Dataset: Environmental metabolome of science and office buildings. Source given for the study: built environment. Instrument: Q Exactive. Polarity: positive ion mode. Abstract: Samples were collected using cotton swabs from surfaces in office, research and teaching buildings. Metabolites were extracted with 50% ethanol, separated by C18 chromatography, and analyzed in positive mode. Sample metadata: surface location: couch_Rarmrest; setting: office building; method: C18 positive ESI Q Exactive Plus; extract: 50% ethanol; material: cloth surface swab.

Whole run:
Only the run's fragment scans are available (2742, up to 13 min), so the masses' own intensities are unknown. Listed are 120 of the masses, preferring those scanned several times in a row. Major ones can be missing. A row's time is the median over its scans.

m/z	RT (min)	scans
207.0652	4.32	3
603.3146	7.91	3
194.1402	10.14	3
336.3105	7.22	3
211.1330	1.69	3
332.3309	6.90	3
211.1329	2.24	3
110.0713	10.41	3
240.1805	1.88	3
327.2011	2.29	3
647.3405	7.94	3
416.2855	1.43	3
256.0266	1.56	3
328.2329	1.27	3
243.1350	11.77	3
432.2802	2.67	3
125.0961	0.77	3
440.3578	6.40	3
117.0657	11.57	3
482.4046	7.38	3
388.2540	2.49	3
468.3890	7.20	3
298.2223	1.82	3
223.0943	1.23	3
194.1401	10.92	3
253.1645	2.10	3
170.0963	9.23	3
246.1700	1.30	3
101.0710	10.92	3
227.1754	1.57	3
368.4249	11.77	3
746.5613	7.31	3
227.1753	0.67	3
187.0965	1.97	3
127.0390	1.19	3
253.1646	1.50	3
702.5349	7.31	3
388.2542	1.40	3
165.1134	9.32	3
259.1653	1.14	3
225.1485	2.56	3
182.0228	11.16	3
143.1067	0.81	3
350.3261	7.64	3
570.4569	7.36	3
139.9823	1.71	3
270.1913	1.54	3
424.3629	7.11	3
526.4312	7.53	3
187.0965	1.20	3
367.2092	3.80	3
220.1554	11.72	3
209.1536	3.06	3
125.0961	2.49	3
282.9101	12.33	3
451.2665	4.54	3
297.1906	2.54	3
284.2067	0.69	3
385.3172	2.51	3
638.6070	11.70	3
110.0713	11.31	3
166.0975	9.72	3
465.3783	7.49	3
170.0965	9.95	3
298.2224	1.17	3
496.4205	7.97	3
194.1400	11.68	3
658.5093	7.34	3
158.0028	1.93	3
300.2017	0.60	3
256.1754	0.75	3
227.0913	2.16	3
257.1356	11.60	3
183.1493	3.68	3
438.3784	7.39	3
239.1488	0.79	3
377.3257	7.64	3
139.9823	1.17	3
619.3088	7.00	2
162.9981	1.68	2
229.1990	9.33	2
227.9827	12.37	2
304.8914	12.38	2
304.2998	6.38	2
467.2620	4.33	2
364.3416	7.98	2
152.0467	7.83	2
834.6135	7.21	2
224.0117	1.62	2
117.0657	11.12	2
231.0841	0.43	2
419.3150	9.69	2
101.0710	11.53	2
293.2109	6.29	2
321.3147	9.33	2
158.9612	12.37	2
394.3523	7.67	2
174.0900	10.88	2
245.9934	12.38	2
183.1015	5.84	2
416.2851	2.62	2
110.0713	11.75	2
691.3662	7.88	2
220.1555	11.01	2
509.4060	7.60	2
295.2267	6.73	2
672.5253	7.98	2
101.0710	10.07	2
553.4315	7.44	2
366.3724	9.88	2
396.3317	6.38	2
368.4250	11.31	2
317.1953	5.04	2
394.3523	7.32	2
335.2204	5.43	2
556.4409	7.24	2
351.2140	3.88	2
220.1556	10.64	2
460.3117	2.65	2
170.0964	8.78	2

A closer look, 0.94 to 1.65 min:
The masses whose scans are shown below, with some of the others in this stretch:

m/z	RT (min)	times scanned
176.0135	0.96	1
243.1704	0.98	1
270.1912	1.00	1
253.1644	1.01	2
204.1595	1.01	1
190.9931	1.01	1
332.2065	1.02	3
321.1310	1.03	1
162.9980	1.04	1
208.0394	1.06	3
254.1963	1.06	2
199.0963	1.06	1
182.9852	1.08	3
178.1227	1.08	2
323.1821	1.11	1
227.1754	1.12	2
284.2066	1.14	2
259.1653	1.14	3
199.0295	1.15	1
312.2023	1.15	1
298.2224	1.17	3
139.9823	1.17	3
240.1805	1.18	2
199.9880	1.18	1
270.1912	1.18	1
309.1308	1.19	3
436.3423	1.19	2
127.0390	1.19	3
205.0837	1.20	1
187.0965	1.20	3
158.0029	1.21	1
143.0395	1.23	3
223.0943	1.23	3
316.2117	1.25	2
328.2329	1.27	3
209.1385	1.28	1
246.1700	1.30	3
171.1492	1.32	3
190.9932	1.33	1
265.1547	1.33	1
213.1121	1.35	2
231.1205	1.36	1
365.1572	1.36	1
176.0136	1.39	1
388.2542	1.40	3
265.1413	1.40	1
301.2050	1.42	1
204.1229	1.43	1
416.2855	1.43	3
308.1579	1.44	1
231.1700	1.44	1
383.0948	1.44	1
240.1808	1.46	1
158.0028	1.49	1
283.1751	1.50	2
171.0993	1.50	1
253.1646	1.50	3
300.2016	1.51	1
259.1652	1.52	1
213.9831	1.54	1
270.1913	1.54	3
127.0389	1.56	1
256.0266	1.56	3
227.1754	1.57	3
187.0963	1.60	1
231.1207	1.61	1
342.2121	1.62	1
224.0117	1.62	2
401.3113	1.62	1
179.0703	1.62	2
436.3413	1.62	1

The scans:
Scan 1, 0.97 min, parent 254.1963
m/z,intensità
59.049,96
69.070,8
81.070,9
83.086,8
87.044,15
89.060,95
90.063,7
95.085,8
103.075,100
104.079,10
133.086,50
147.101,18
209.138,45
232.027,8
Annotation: Losses from the precursor: C2H7N to 209.138. Ion formula probably C11H28NO5+. This scan alone may not settle the call.

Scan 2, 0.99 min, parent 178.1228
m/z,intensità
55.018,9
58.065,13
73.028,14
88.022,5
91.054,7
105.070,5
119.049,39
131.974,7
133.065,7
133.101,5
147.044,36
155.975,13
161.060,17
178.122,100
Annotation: Losses from the precursor: CH3NO to 133.101, C2H7N to 133.065, C3H9N to 119.049. Ion formula C11H16NO+; adduct and structure open.

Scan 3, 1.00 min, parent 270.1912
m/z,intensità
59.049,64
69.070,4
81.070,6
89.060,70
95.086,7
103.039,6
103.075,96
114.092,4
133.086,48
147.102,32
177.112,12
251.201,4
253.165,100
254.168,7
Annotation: Losses from the precursor: NH3 to 253.165. [M+NH4]+ of C11H24O6, probably 2,5,8,11,14-Pentaoxahexadecan-16-ol, COCCOCCOCCOCCOCCO. Likely class: Organooxygen compounds.
Chance of each structure for C11H24O6 [M+NH4]+: 2,5,8,11,14-Pentaoxahexadecan-16-ol, COCCOCCOCCOCCOCCO 0.87; something else 0.13

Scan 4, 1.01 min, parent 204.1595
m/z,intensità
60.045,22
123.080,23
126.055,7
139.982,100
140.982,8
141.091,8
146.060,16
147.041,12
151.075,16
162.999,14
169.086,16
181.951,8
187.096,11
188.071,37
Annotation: Ion formula probably C10H22NO3+. This scan alone may not settle the call. Much of the strong signal is not assigned to this ion.

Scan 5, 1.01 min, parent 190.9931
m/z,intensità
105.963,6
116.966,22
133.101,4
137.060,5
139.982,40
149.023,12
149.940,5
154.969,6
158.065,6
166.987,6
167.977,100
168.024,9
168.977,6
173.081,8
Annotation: Reads as inorganic or metal-containing ion.

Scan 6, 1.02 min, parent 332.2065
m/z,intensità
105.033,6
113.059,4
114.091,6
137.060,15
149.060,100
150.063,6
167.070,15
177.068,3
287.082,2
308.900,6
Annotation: Ion C16H30NO6+, likely [M+NH4]+ of C16H26O6; structure open. This scan alone may not settle the call.

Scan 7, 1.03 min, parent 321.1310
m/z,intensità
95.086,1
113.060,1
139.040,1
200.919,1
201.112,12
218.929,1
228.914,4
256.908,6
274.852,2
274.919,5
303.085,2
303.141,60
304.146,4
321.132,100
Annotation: Ion formula probably C12H26KO7+. This ion alone may not settle the call.

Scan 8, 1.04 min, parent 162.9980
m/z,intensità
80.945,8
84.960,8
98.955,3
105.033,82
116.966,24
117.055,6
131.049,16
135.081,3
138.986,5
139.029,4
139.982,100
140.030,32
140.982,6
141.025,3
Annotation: Reads as inorganic or metal-containing ion. This scan alone may not settle the call.

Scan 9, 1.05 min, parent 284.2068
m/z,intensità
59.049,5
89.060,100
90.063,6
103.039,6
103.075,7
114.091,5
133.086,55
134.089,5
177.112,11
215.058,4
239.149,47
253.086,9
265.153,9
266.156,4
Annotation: Losses from the precursor: C2H7N to 239.149. Fragments: 133.086 C6H13O3+, 89.060 C4H9O2+. Tentatively 3,6,9,12,15-Pentaoxaheptadecan-1-ol, CCOCCOCCOCCOCCOCCO (C12H26O6, [M+NH4]+).
Chance of each structure for C12H26O6 [M+NH4]+: 3,6,9,12,15-Pentaoxaheptadecan-1-ol, CCOCCOCCOCCOCCOCCO 0.52; something else 0.48

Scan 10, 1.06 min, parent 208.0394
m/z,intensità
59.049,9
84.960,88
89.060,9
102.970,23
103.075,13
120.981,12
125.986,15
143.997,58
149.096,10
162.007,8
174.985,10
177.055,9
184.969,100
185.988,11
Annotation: By mass alone: 89.060 C4H9O2+, 59.049 C3H7O+.

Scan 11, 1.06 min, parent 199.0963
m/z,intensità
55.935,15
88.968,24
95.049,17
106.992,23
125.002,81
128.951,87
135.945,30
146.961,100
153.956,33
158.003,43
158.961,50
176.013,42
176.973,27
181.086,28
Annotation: Losses from the precursor: H2O to 181.086. Ion C10H15O4+, likely [M+H]+ of C10H14O4; structure open. Much of the strong signal is not assigned to this ion.

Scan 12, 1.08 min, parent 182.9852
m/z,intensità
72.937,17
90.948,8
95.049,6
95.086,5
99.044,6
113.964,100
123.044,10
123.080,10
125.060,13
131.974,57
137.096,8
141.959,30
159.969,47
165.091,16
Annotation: Likely iron adduct ion: FeC5H7N2O2+. This scan alone may not settle the call.

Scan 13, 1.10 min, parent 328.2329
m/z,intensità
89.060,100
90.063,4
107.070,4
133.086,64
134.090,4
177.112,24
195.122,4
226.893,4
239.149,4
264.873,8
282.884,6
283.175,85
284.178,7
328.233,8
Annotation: Losses from the precursor: C2H7N to 283.175. Tentatively CCOCCOCCOCCOCCOCCOCCO (C14H30O7, [M+NH4]+).
Chance of each structure for C14H30O7 [M+NH4]+: CCOCCOCCOCCOCCOCCOCCO 0.62; something else 0.38

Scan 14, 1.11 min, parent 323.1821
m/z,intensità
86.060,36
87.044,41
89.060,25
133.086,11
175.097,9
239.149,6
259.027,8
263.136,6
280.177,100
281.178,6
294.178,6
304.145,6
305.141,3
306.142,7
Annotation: Losses from the precursor: HNCO to 280.177. By mass alone: 133.086 C6H13O3+, 89.060 C4H9O2+, 87.044 C4H7O2+, 86.060 C4H8NO+. Often a marker: 89.060 (polyethylene glycol unit); isomers are possible.

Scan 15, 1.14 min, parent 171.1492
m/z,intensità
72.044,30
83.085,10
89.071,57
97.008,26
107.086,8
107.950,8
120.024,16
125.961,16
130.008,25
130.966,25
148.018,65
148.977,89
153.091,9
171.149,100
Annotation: Ion formula probably C9H19N2O+. This scan alone may not settle the call. Much of the strong signal is not assigned to this ion.

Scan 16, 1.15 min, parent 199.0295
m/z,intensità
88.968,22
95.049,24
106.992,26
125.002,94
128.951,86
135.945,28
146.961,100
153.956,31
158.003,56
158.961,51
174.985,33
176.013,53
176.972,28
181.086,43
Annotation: No confident match or formula.

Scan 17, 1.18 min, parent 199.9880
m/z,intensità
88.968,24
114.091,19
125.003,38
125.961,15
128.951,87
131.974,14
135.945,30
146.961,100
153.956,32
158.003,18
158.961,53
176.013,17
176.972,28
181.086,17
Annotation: Likely iron adduct ion: FeC5H8N2O3+.

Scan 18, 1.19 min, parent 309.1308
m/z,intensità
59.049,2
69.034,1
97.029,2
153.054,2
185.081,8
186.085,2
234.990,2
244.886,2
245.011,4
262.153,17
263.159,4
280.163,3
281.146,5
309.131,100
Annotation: Ion formula probably C14H22NaO6+. This ion alone may not settle the call.

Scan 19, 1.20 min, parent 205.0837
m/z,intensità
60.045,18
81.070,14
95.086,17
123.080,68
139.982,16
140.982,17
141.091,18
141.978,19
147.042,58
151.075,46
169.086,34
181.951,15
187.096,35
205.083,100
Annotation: Peaks explained: 147.042 C7H8NaO2+, 123.080 C8H11O+. Ion formula probably C10H14NaO3+.

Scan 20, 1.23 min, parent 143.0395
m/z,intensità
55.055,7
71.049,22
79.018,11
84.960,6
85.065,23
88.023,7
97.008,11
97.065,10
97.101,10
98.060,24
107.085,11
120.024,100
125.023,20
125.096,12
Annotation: By mass alone: 98.060 C5H8NO+, 97.065 C6H9O+, 71.049 C4H7O+.

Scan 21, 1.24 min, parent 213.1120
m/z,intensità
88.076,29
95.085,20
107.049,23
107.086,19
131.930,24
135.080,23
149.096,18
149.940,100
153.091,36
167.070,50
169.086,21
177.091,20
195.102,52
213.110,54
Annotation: Losses from the precursor: H2O to 195.102, 2 H2O to 177.091, C2H6O to 167.070, C2H4O2 to 153.091. By mass alone: 167.070 C9H11O3+, 153.091 C9H13O2+, 135.080 C9H11O+, 107.049 C7H7O+, 88.076 C4H10NO+.

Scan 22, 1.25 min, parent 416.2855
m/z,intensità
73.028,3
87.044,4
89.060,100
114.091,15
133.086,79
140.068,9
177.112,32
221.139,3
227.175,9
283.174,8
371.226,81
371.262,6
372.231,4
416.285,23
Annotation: Fragments: 371.226 C16H35O9+, 89.060 C4H9O2+. Ion C18H42NO9+, likely [M+NH4]+ of C18H38O9; structure open. Likely class: Organooxygen compounds.
Chance of each structure for C18H38O9 [M+NH4]+: 3,6,9,12,15,18,21,24-octaoxahexacosan-1-ol, CCOCCOCCOCCOCCOCCOCCOCCOCCO 0.41; something else 0.59

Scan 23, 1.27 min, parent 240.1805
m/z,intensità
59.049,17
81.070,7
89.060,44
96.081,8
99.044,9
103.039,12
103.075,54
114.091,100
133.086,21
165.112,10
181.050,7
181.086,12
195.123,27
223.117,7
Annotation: Losses from the precursor: C2H7N to 195.123. Ion formula probably C10H26NO5+. This scan alone may not settle the call.

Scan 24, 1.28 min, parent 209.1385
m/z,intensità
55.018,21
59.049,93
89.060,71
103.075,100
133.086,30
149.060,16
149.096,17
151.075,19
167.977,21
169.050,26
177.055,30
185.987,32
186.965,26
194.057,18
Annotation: Ion C9H21O5+, likely [M+H]+ of C9H20O5; structure open. This scan alone may not settle the call.
Chance of each structure for C9H20O5 [M+H]+: COCCOCCOCCOCCO 0.42; 1-methoxy-2-[2-(2-methoxyethoxymethoxy)ethoxy]ethane, COCCOCCOCOCCOC 0.05; something else 0.53

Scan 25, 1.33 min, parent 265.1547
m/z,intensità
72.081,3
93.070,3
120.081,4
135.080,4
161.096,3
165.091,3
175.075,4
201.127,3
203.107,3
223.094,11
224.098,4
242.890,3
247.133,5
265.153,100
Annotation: By mass alone: 165.091 C10H13O2+, 135.080 C9H11O+, 120.081 C8H10N+, 93.070 C7H9+, 72.081 C4H10N+. Often a marker: 120.081 (phenylalanine immonium); isomers are possible.

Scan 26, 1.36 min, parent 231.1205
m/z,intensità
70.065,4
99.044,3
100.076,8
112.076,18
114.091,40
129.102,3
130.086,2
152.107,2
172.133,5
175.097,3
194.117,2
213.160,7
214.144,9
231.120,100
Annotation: Comes out with scan 24, and the two masses fit one molecule, C9H20O5, as [M+H]+ there and [M+Na]+ here. The ion is then C9H20NaO5+.

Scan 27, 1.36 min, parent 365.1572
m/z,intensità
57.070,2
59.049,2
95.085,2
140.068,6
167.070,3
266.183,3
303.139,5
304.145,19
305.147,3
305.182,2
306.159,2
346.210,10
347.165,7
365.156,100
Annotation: Ion formula probably C14H30KO8+. This ion alone may not settle the call.

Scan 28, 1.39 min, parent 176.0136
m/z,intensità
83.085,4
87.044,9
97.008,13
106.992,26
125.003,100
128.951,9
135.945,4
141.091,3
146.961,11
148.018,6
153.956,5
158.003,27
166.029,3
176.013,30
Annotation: Losses from the precursor: H2O to 158.003.

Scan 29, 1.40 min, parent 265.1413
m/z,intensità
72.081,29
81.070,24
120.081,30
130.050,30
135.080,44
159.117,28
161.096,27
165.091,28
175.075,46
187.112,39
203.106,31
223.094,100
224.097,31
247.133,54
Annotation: Losses from the precursor: C3H6 to 223.094. By mass alone: 130.050 C5H8NO3+, 120.081 C8H10N+, 81.070 C6H9+, 72.081 C4H10N+. Often a marker: 120.081 (phenylalanine immonium); isomers are possible.

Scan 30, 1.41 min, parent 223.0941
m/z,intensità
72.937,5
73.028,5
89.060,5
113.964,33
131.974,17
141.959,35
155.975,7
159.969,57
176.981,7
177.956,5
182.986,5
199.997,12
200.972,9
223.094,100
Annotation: Ion formula probably C10H16NaO4+. This ion alone may not settle the call. Much of the strong signal is not assigned to this ion.

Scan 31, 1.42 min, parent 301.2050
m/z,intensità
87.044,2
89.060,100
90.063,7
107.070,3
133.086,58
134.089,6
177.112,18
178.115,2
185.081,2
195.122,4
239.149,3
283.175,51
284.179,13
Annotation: Tentatively Hexaethylene glycol, OCCOCCOCCOCCOCCOCCO (C12H26O7, [M+NH4]+). The selected precursor is its M+1 isotope peak.

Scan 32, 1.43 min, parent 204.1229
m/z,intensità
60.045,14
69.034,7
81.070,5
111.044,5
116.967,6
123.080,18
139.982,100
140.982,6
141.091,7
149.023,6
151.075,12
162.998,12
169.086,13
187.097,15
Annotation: Losses from the precursor: NH3 to 187.097, H2O + NH3 to 169.086. Fragment formulas: 187.097 C9H15O4+, 169.086 C9H13O3+, 123.080 C8H11O+. Ion C9H18NO4+, likely [M+NH4]+ of C9H14O4; structure open. Much of the strong signal is not assigned to this ion.

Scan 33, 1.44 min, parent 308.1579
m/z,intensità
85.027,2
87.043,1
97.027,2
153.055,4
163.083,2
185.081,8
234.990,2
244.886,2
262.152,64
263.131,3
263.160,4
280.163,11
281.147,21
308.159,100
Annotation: Losses from the precursor: HCN to 281.147, CO to 280.163, CH2O2 to 262.152. Ion formula probably C13H23N3NaO4+.

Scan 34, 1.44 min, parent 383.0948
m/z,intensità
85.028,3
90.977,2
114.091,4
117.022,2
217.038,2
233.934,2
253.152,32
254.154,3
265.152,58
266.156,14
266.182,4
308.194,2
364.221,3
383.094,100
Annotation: Ion formula probably C15H20NaO10+. This scan alone may not settle the call.

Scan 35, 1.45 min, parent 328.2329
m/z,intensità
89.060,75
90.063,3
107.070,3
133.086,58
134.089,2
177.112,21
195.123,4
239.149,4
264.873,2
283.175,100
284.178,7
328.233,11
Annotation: Losses from the precursor: C2H7N to 283.175. Fragments: 283.175 C12H27O7+, 177.112 C8H17O4+, 133.086 C6H13O3+, 89.060 C4H9O2+. Tentatively CCOCCOCCOCCOCCOCCOCCO (C14H30O7, [M+NH4]+). Likely class: Organooxygen compounds.
Chance of each structure for C14H30O7 [M+NH4]+: CCOCCOCCOCCOCCOCCOCCO 0.63; something else 0.37

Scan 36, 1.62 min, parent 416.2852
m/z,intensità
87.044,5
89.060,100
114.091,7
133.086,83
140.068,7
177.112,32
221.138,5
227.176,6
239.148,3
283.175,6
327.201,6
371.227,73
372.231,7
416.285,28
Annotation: Losses from the precursor: C2H7N to 371.227. Ion C18H42NO9+, likely [M+NH4]+ of C18H38O9; structure open. Likely class: Organooxygen compounds.
Chance of each structure for C18H38O9 [M+NH4]+: 3,6,9,12,15,18,21,24-octaoxahexacosan-1-ol, CCOCCOCCOCCOCCOCCOCCOCCOCCO 0.41; something else 0.59

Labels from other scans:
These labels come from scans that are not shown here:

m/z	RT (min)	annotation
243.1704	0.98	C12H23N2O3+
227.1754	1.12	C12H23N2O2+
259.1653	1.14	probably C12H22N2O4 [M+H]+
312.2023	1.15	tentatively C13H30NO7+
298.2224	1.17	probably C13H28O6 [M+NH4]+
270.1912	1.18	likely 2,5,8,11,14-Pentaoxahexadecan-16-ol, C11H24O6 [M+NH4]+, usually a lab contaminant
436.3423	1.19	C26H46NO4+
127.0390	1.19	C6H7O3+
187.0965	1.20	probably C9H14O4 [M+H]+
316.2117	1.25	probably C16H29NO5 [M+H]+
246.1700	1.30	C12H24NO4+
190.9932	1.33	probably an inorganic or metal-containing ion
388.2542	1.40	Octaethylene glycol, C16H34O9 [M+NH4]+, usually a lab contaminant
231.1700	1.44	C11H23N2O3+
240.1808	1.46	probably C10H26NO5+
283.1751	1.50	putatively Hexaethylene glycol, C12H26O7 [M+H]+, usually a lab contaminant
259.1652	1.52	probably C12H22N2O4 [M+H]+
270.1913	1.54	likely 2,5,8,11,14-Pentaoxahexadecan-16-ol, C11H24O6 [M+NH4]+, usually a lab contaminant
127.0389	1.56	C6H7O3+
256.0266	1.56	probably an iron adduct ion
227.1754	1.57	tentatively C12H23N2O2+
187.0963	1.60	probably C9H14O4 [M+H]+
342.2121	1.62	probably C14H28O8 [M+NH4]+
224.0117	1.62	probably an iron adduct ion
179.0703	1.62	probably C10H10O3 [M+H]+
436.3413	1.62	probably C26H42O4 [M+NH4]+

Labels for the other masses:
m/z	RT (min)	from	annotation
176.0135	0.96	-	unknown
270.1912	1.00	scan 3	likely 2,5,8,11,14-Pentaoxahexadecan-16-ol, C11H24O6 [M+NH4]+, usually a lab contaminant
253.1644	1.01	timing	probably [M+H]+ of the molecule that gives 270.1912 (likely 2,5,8,11,14-Pentaoxahexadecan-16-ol), usually a lab contaminant
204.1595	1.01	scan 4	tentatively C10H22NO3+ (the spectrum may be mixed)
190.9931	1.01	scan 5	probably an inorganic or metal-containing ion
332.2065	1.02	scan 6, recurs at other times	probably C16H26O6 [M+NH4]+ (perhaps background, or a peak's tail)
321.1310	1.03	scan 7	tentatively C12H26KO7+
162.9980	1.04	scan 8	probably an inorganic or metal-containing ion
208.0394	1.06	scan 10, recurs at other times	unknown (perhaps background, or a peak's tail)
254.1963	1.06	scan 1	tentatively C11H28NO5+
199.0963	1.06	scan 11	probably C10H14O4 [M+H]+ (the spectrum may be mixed)
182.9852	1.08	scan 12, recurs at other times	probably an iron adduct ion (perhaps background, or a peak's tail)
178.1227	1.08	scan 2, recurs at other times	probably C11H16NO+ (perhaps background, or a peak's tail)
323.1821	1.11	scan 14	unknown
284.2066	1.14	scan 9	tentatively 3,6,9,12,15-Pentaoxaheptadecan-1-ol, C12H26O6 [M+NH4]+, usually a lab contaminant
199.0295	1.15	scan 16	unknown
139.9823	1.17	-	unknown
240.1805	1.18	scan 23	tentatively C10H26NO5+
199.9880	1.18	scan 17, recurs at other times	probably an iron adduct ion (perhaps background, or a peak's tail)
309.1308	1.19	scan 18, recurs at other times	tentatively C14H22NaO6+ (perhaps background, or a peak's tail)
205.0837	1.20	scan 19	tentatively C10H14NaO3+
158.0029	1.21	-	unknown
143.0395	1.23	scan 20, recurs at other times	unknown (perhaps background, or a peak's tail)
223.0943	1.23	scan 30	tentatively C10H16NaO4+ (the spectrum may be mixed)
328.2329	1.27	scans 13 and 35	tentatively CCOCCOCCOCCOCCOCCOCCO, C14H30O7 [M+NH4]+, usually a lab contaminant
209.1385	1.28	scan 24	probably C9H20O5 [M+H]+
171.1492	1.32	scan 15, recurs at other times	tentatively C9H19N2O+ (the spectrum may be mixed) (perhaps background, or a peak's tail)
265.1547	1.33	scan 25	unknown
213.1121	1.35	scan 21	unknown
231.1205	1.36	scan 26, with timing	probably [M+Na]+ of the molecule that gives 209.1385 (C9H20O5)
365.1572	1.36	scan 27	tentatively C14H30KO8+
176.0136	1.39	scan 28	unknown
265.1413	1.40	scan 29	unknown
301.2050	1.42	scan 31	perhaps an isotope peak of C12H30NO7+
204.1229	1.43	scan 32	probably C9H14O4 [M+NH4]+ (the spectrum may be mixed)
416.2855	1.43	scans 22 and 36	probably C18H38O9 [M+NH4]+
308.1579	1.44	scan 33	tentatively C13H23N3NaO4+
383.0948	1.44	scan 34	tentatively C15H20NaO10+
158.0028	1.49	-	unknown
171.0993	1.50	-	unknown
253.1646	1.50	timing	probably [M+H]+ of the molecule that gives 270.1913 (likely 2,5,8,11,14-Pentaoxahexadecan-16-ol), usually a lab contaminant
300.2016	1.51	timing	probably [M+NH4]+ of the molecule that gives 283.1751 (putatively Hexaethylene glycol), usually a lab contaminant
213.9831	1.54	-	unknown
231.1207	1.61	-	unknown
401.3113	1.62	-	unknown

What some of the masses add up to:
- At 1.00 min, 2 masses probably come from one molecule, likely 2,5,8,11,14-Pentaoxahexadecan-16-ol (C11H24O6), usually a lab contaminant: 270.1912 [M+NH4]+ and 253.1644 [M+H]+.
- At 1.28 min, 2 masses probably come from one molecule, C9H20O5: 209.1385 [M+H]+ and 231.1205 [M+Na]+.
- At 1.50 min, 2 masses probably come from one molecule, putatively Hexaethylene glycol (C12H26O7), usually a lab contaminant: 283.1751 [M+H]+ and 300.2016 [M+NH4]+.
- At 1.54 min, 2 masses probably come from one molecule, likely 2,5,8,11,14-Pentaoxahexadecan-16-ol (C11H24O6), usually a lab contaminant: 270.1913 [M+NH4]+ and 253.1646 [M+H]+.